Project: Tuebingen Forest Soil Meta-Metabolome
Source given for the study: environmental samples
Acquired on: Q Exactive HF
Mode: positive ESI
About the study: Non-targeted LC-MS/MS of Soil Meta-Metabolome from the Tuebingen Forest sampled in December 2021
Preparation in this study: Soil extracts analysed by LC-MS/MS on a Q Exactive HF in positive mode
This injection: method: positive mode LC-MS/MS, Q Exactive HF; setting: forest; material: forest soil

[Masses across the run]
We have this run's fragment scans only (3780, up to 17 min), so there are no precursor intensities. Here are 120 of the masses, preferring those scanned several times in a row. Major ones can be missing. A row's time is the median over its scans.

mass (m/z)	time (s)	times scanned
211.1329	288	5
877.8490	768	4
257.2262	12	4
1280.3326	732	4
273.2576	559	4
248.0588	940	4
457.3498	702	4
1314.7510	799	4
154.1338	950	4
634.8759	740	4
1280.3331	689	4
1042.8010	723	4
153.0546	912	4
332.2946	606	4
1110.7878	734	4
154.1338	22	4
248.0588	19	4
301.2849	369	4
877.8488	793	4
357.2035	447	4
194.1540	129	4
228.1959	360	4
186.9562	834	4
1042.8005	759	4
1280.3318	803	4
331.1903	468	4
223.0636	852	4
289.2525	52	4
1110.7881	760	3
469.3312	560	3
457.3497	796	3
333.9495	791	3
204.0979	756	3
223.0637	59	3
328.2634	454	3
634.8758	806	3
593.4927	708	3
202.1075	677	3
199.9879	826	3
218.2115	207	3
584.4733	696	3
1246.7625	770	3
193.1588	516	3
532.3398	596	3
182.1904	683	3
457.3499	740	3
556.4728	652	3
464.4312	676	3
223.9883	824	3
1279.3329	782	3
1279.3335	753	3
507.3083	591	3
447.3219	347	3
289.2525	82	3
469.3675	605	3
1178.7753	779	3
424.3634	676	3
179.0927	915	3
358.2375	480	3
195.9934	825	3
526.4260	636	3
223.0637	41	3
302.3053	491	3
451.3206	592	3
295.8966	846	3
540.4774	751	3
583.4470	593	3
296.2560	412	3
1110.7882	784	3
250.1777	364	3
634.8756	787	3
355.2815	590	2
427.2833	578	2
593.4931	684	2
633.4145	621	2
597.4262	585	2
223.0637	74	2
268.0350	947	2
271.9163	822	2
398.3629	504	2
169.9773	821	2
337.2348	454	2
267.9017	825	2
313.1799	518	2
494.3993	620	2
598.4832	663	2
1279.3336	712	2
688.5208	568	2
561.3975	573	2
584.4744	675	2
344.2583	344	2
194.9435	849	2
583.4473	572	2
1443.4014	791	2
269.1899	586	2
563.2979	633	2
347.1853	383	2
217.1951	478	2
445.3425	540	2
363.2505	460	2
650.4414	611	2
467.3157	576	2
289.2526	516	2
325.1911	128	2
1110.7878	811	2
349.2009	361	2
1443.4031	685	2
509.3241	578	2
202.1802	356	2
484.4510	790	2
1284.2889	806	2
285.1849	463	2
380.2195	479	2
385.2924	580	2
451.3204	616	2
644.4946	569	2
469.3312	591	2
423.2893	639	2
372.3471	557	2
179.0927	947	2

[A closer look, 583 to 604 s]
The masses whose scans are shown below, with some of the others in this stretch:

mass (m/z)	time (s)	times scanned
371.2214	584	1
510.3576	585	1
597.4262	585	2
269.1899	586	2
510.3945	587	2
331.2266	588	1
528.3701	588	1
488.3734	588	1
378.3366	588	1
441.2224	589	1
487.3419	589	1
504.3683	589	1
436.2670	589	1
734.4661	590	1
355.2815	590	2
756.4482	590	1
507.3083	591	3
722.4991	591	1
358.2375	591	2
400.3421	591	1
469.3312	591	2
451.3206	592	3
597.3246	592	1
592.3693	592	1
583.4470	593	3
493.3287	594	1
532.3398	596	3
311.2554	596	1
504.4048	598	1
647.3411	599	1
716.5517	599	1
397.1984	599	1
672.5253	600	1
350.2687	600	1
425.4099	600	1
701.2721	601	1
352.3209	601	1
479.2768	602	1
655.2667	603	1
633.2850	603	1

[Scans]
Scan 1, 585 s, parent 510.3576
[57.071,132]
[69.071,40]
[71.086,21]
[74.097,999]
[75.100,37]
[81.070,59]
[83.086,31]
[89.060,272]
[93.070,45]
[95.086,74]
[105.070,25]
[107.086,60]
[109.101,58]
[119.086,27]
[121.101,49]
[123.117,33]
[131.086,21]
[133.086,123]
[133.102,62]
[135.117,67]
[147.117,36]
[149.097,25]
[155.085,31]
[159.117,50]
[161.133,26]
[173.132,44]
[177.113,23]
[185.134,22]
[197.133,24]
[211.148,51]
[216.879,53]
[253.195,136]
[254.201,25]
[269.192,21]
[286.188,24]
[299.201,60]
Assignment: The ion is C32H48NO4+.
Peak formulas, by exact mass:
57.071 C4H9+
81.070 C6H9+
93.070 C7H9+
95.086 C7H11+
107.086 C8H11+
109.101 C8H13+
135.117 C10H15+
159.117 C12H15+
173.132 C13H17+
211.148 C16H19+
253.195 C19H25+
299.201 C20H27O2+

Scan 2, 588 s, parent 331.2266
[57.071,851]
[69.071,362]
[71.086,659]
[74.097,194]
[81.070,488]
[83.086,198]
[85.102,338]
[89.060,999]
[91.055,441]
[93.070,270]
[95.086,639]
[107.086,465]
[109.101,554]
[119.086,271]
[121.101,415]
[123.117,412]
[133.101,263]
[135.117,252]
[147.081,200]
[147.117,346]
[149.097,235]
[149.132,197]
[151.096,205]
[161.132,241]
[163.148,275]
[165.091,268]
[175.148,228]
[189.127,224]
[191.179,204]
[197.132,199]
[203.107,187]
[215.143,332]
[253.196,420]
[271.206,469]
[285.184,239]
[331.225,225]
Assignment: Tentative composition C21H31O3+.
Peak formulas, by exact mass:
57.071 C4H9+
69.071 C5H9+
71.086 C5H11+
81.070 C6H9+
83.086 C6H11+
85.102 C6H13+
91.055 C7H7+
93.070 C7H9+
95.086 C7H11+
107.086 C8H11+
109.101 C8H13+
119.086 C9H11+
123.117 C9H15+
135.117 C10H15+
147.081 C10H11O+
147.117 C11H15+
149.097 C10H13O+
149.132 C11H17+
161.132 C12H17+
163.148 C12H19+
165.091 C10H13O2+
175.148 C13H19+
189.127 C13H17O+
191.179 C14H23+
197.132 C15H17+
203.107 C13H15O2+
215.143 C15H19O+
253.196 C19H25+ loss of C2H6O3
271.206 C19H27O+ loss of C2H4O2
285.184 C19H25O2+ loss of C2H6O
331.225 C21H31O3+ (precursor)

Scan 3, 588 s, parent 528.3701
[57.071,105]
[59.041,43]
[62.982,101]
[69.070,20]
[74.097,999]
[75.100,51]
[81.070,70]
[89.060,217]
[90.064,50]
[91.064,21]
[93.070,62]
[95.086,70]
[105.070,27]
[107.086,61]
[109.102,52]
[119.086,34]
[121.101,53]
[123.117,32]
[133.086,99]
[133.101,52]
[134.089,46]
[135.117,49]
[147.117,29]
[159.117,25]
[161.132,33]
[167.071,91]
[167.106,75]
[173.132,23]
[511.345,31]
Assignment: Tentative composition C32H50NO5+. This ion alone may not settle the call.
Peak formulas, by exact mass:
57.071 C4H9+
74.097 C4H12N+
81.070 C6H9+
93.070 C7H9+
95.086 C7H11+
107.086 C8H11+
109.102 C8H13+
135.117 C10H15+
167.071 C9H11O3+
167.106 C10H15O2+

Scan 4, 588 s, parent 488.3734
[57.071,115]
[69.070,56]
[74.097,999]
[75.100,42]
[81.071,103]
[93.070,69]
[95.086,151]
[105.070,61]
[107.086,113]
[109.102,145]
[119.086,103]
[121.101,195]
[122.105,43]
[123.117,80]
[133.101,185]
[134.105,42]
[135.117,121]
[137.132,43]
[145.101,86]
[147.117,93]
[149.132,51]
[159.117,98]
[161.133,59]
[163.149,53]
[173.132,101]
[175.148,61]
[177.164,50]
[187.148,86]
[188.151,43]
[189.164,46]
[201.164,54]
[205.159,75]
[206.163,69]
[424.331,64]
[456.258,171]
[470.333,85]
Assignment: The ion is C30H50NO4+.
Peak formulas, by exact mass:
57.071 C4H9+
69.070 C5H9+
81.071 C6H9+
93.070 C7H9+
95.086 C7H11+
105.070 C8H9+
107.086 C8H11+
109.102 C8H13+
119.086 C9H11+
123.117 C9H15+
135.117 C10H15+
137.132 C10H17+
145.101 C11H13+
147.117 C11H15+
149.132 C11H17+
159.117 C12H15+
161.133 C12H17+
163.149 C12H19+
173.132 C13H17+
175.148 C13H19+
177.164 C13H21+
187.148 C14H19+
189.164 C14H21+
201.164 C15H21+
205.159 C14H21O+

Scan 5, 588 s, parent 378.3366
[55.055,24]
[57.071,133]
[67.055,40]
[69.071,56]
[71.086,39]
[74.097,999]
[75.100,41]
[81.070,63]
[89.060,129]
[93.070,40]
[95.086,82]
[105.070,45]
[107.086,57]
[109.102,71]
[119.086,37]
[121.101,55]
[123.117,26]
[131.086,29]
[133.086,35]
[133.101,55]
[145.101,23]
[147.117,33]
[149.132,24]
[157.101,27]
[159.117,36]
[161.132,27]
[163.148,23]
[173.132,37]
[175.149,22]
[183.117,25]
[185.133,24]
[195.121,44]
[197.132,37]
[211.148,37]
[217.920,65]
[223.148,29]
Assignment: The ion is C24H44NO2+.
Peak formulas, by exact mass:
57.071 C4H9+
69.071 C5H9+
81.070 C6H9+
93.070 C7H9+
95.086 C7H11+
105.070 C8H9+
107.086 C8H11+
109.102 C8H13+

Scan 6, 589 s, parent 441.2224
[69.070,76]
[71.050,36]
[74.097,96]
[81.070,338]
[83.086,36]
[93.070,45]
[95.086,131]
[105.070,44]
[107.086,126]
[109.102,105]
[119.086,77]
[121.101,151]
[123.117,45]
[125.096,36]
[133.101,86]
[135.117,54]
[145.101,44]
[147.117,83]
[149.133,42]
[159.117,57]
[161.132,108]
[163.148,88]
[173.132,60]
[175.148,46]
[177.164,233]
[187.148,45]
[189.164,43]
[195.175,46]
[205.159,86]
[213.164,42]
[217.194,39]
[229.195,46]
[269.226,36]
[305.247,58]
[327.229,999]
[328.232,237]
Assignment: Tentative composition C21H33N2O8+. This spectrum alone may not be enough to confirm it.
Peak formulas, by exact mass:
69.070 C5H9+
74.097 C4H12N+
81.070 C6H9+
93.070 C7H9+
95.086 C7H11+
105.070 C8H9+
107.086 C8H11+
109.102 C8H13+
119.086 C9H11+
123.117 C9H15+
135.117 C10H15+
145.101 C11H13+
147.117 C11H15+
149.133 C11H17+
159.117 C12H15+
161.132 C12H17+
163.148 C12H19+
173.132 C13H17+
175.148 C13H19+
177.164 C13H21+
187.148 C14H19+
189.164 C14H21+
195.175 C13H23O+
205.159 C14H21O+
213.164 C16H21+
229.195 C17H25+
305.247 C20H33O2+
327.229 C17H31N2O4+

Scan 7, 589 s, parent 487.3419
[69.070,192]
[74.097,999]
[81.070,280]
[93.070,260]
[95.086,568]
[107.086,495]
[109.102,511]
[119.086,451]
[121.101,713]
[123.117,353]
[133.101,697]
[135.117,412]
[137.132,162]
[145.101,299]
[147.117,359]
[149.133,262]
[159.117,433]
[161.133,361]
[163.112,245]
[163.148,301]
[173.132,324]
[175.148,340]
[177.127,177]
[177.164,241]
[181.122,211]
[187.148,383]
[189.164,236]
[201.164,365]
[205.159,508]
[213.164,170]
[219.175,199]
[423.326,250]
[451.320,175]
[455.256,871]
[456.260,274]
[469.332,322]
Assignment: Likely formula C30H46O5 ([M+H]+, ion C30H47O5+). Likely class: Prenol lipids.
Peak formulas, by exact mass:
69.070 C5H9+
81.070 C6H9+
93.070 C7H9+
95.086 C7H11+
107.086 C8H11+
109.102 C8H13+
119.086 C9H11+
123.117 C9H15+
135.117 C10H15+
137.132 C10H17+
145.101 C11H13+
147.117 C11H15+
149.133 C11H17+
159.117 C12H15+
161.133 C12H17+
163.112 C11H15O+
163.148 C12H19+
173.132 C13H17+
175.148 C13H19+
177.127 C12H17O+
177.164 C13H21+
181.122 C11H17O2+
187.148 C14H19+
189.164 C14H21+
201.164 C15H21+
205.159 C14H21O+
213.164 C16H21+
219.175 C15H23O+
423.326 C29H43O2+ loss of CH2O2 + H2O
451.320 C30H43O3+ loss of 2 H2O
469.332 C30H45O4+ loss of H2O

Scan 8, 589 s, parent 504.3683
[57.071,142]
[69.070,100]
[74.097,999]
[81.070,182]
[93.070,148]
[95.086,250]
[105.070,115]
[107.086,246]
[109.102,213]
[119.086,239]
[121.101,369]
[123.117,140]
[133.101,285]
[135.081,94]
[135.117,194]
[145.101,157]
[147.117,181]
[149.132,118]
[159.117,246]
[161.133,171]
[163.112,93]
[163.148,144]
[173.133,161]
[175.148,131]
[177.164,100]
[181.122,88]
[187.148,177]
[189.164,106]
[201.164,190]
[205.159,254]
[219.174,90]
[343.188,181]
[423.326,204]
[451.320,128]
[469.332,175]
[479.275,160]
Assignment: Elutes with scan 7, and together they fit one molecule, C30H46O5, as [M+H]+ there and [M+NH4]+ here. So this ion is probably C30H50NO5+.
Peak formulas, by exact mass:
57.071 C4H9+
69.070 C5H9+
81.070 C6H9+
93.070 C7H9+
95.086 C7H11+
105.070 C8H9+
107.086 C8H11+
109.102 C8H13+
119.086 C9H11+
123.117 C9H15+
135.081 C9H11O+
135.117 C10H15+
145.101 C11H13+
147.117 C11H15+
149.132 C11H17+
159.117 C12H15+
161.133 C12H17+
163.112 C11H15O+
163.148 C12H19+
173.133 C13H17+
175.148 C13H19+
177.164 C13H21+
181.122 C11H17O2+
187.148 C14H19+
189.164 C14H21+
201.164 C15H21+
205.159 C14H21O+
219.174 C15H23O+
423.326 C29H43O2+
451.320 C30H43O3+ loss of 2 H2O + NH3
469.332 C30H45O4+ loss of H2O + NH3

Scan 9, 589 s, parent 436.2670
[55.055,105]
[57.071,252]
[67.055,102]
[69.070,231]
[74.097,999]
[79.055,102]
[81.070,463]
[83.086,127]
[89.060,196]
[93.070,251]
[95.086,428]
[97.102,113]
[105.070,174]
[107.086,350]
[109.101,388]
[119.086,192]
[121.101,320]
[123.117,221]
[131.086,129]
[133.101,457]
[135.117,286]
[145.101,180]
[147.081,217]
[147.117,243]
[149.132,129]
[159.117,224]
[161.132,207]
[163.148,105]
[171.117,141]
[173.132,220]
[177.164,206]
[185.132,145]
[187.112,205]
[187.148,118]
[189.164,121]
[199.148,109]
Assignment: By mass alone: 173.132 C13H17+, 171.117 C13H15+, 163.148 C12H19+, 161.132 C12H17+, 159.117 C12H15+, 147.117 C11H15+, 145.101 C11H13+, 135.117 C10H15+, 131.086 C10H11+, 123.117 C9H15+, 119.086 C9H11+, 109.101 C8H13+, 107.086 C8H11+, 105.070 C8H9+, 97.102 C7H13+, 95.086 C7H11+, 93.070 C7H9+, 89.060 C4H9O2+, 83.086 C6H11+, 81.070 C6H9+.

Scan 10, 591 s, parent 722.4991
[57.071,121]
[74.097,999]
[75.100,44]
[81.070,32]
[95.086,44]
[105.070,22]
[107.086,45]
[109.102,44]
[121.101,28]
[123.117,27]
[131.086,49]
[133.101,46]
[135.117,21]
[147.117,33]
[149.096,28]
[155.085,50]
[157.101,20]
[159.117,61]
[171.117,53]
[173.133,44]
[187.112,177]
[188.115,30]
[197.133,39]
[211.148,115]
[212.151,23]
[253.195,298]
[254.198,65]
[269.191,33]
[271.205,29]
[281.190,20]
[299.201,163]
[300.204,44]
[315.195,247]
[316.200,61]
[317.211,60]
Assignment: By mass alone: 171.117 C13H15+, 159.117 C12H15+.

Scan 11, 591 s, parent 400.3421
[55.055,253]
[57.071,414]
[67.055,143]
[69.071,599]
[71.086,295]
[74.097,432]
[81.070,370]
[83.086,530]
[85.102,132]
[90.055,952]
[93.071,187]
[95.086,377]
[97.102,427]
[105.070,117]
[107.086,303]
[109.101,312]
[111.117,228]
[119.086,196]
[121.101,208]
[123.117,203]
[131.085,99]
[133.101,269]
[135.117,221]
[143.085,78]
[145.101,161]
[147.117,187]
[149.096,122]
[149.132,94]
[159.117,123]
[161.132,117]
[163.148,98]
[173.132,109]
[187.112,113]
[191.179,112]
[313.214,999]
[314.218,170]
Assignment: The ion is C23H46NO4+. Likely class: Carboxylic acids and derivatives.
Peak formulas, by exact mass:
55.055 C4H7+
57.071 C4H9+
67.055 C5H7+
69.071 C5H9+
71.086 C5H11+
74.097 C4H12N+
81.070 C6H9+
83.086 C6H11+
85.102 C6H13+
90.055 C3H8NO2+
93.071 C7H9+
95.086 C7H11+
97.102 C7H13+
105.070 C8H9+
107.086 C8H11+
109.101 C8H13+
111.117 C8H15+
119.086 C9H11+
123.117 C9H15+
131.085 C10H11+
135.117 C10H15+
143.085 C11H11+
145.101 C11H13+
147.117 C11H15+
149.096 C10H13O+
149.132 C11H17+
159.117 C12H15+
161.132 C12H17+
163.148 C12H19+
173.132 C13H17+
187.112 C13H15O+
191.179 C14H23+

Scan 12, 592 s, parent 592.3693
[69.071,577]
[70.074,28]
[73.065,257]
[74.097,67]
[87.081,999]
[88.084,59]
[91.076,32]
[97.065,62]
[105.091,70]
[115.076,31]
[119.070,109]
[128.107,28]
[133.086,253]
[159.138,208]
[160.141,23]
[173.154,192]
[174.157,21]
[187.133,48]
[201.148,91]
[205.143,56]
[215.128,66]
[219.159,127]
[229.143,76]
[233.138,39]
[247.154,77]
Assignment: Likely formula C29H50O11 ([M+NH4]+, ion C29H54NO11+). Likely class: Peptidomimetics.
Peak formulas, by exact mass:
69.071 C5H9+
73.065 C4H9O+
87.081 C5H11O+
97.065 C6H9O+
105.091 C5H13O2+
119.070 C5H11O3+
159.138 C9H19O2+
173.154 C10H21O2+
187.133 C10H19O3+
201.148 C11H21O3+
205.143 C10H21O4+
215.128 C11H19O4+
219.159 C11H23O4+
229.143 C12H21O4+
247.154 C12H23O5+

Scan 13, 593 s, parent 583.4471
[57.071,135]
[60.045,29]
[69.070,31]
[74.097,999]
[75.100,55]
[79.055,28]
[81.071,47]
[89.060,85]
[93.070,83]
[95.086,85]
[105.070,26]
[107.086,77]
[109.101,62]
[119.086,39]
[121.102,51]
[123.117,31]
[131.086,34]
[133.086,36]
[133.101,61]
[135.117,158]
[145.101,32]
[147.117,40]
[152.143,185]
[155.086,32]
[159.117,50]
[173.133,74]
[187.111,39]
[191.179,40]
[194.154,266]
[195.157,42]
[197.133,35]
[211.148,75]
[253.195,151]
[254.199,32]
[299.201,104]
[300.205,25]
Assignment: The ion is C36H59N2O4+. This ion alone may not settle the call.
Peak formulas, by exact mass:
57.071 C4H9+
74.097 C4H12N+
81.071 C6H9+
93.070 C7H9+
95.086 C7H11+
107.086 C8H11+
109.101 C8H13+
135.117 C10H15+
152.143 C10H18N+
159.117 C12H15+
173.133 C13H17+
194.154 C12H20NO+
211.148 C16H19+
253.195 C19H25+
299.201 C20H27O2+

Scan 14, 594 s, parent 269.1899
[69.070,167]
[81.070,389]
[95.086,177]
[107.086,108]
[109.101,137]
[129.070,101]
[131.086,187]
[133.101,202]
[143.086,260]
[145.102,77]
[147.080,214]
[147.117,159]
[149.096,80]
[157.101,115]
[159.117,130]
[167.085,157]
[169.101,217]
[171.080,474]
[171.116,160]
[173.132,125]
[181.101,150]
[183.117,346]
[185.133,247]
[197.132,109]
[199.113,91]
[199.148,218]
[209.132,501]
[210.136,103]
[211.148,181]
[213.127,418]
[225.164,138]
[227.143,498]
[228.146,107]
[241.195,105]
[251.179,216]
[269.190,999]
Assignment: The ion is C19H25O+. Possibly formed in the source.
Peak formulas, by exact mass:
69.070 C5H9+
81.070 C6H9+
95.086 C7H11+
107.086 C8H11+
109.101 C8H13+
129.070 C10H9+
131.086 C10H11+
143.086 C11H11+
145.102 C11H13+
147.080 C10H11O+
147.117 C11H15+
149.096 C10H13O+
157.101 C12H13+
159.117 C12H15+
167.085 C13H11+
169.101 C13H13+
171.080 C12H11O+ loss of C7H14
171.116 C13H15+ loss of C6H10O
173.132 C13H17+ loss of C6H8O
181.101 C14H13+ loss of C5H12O
183.117 C14H15+ loss of C5H10O
185.133 C14H17+ loss of C5H8O
197.132 C15H17+ loss of C4H8O
199.113 C14H15O+ loss of C5H10
199.148 C15H19+ loss of C4H6O
209.132 C16H17+ loss of C3H8O
211.148 C16H19+ loss of C3H6O
213.127 C15H17O+ loss of C4H8
225.164 C17H21+ loss of C2H4O
227.143 C16H19O+ loss of C3H6
241.195 C18H25+ loss of CO
251.179 C19H23+ loss of H2O
269.190 C19H25O+ (precursor)

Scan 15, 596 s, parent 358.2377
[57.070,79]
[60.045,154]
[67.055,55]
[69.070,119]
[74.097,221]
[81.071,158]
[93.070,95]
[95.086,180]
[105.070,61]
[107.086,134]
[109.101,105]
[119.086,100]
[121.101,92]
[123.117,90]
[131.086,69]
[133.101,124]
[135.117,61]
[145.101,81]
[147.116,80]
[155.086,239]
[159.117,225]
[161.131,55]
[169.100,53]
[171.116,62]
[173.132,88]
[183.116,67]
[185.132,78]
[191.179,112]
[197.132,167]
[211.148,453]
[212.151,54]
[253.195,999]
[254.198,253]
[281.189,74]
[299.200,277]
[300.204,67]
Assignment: The ion is C22H32NO3+. Likely class: Prenol lipids.
Peak formulas, by exact mass:
57.070 C4H9+
60.045 C2H6NO+
67.055 C5H7+
69.070 C5H9+
74.097 C4H12N+
81.071 C6H9+
93.070 C7H9+
95.086 C7H11+
105.070 C8H9+
107.086 C8H11+
109.101 C8H13+
119.086 C9H11+
123.117 C9H15+
131.086 C10H11+
135.117 C10H15+
145.101 C11H13+
147.116 C11H15+
155.086 C12H11+
159.117 C12H15+
171.116 C13H15+
173.132 C13H17+
183.116 C14H15+
185.132 C14H17+
191.179 C14H23+
197.132 C15H17+
211.148 C16H19+
253.195 C19H25+
299.200 C20H27O2+ loss of C2H5NO

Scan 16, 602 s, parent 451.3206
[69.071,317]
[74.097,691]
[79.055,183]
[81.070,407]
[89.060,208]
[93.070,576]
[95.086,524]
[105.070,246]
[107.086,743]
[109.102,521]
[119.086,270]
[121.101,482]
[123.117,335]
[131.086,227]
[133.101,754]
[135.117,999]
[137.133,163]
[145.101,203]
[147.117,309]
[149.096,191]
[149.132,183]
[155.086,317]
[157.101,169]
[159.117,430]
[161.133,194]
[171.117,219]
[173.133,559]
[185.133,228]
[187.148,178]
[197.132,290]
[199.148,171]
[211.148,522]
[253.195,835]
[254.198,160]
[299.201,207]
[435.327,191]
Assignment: This mass peaks at the same time as that of scan 7, and together they fit one molecule, C30H46O5, as [M+H]+ there and [M+H-2H2O]+ here. The ion is then C30H43O3+.
Peak formulas, by exact mass:
69.071 C5H9+
79.055 C6H7+
81.070 C6H9+
93.070 C7H9+
95.086 C7H11+
105.070 C8H9+
107.086 C8H11+
109.102 C8H13+
119.086 C9H11+
123.117 C9H15+
131.086 C10H11+
135.117 C10H15+
137.133 C10H17+
145.101 C11H13+
147.117 C11H15+
149.096 C10H13O+
149.132 C11H17+
155.086 C12H11+
157.101 C12H13+
159.117 C12H15+
161.133 C12H17+
171.117 C13H15+
173.133 C13H17+
185.133 C14H17+
187.148 C14H19+
197.132 C15H17+
199.148 C15H19+
211.148 C16H19+
253.195 C19H25+
299.201 C20H27O2+

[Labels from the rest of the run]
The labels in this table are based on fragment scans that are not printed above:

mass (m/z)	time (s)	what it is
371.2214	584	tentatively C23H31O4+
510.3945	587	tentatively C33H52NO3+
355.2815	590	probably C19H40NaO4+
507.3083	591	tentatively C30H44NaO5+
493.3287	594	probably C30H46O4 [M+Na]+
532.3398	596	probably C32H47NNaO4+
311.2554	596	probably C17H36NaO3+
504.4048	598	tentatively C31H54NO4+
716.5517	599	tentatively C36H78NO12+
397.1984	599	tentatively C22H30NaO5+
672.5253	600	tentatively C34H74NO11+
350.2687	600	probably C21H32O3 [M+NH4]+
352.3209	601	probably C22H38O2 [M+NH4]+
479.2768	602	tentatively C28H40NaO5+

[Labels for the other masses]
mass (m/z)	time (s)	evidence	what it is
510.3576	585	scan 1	C32H48NO4+
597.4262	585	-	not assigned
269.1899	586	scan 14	C19H25O+
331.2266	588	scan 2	tentatively C21H31O3+
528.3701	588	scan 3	tentatively C32H50NO5+
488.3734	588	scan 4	C30H50NO4+
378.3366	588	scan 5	C24H44NO2+
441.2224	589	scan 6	tentatively C21H33N2O8+
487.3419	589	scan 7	probably C30H46O5 [M+H]+
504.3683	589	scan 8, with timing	probably [M+NH4]+ of the molecule that gives 487.3419 (C30H46O5)
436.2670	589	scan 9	not assigned
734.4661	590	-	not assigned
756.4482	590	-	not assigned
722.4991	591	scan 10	not assigned
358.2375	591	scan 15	C22H32NO3+
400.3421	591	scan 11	C23H46NO4+
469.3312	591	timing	probably [M+H-H2O]+ of the molecule that gives 487.3419 (C30H46O5)
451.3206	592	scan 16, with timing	probably [M+H-2H2O]+ of the molecule that gives 487.3419 (C30H46O5)
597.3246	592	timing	probably [M+Na]+ of the molecule that gives 592.3693 (C29H50O11)
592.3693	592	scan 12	probably C29H50O11 [M+NH4]+
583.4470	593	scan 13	probably C36H59N2O4+
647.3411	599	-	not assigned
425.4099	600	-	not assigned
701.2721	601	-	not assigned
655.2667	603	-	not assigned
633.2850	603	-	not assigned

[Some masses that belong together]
- At 589 s, 4 masses probably come from one molecule, C30H46O5: 487.3419 [M+H]+, 504.3683 [M+NH4]+, 469.3312 [M+H-H2O]+ and 451.3206 [M+H-2H2O]+.
- At 592 s, 2 masses probably come from one molecule, C29H50O11: 592.3693 [M+NH4]+ and 597.3246 [M+Na]+.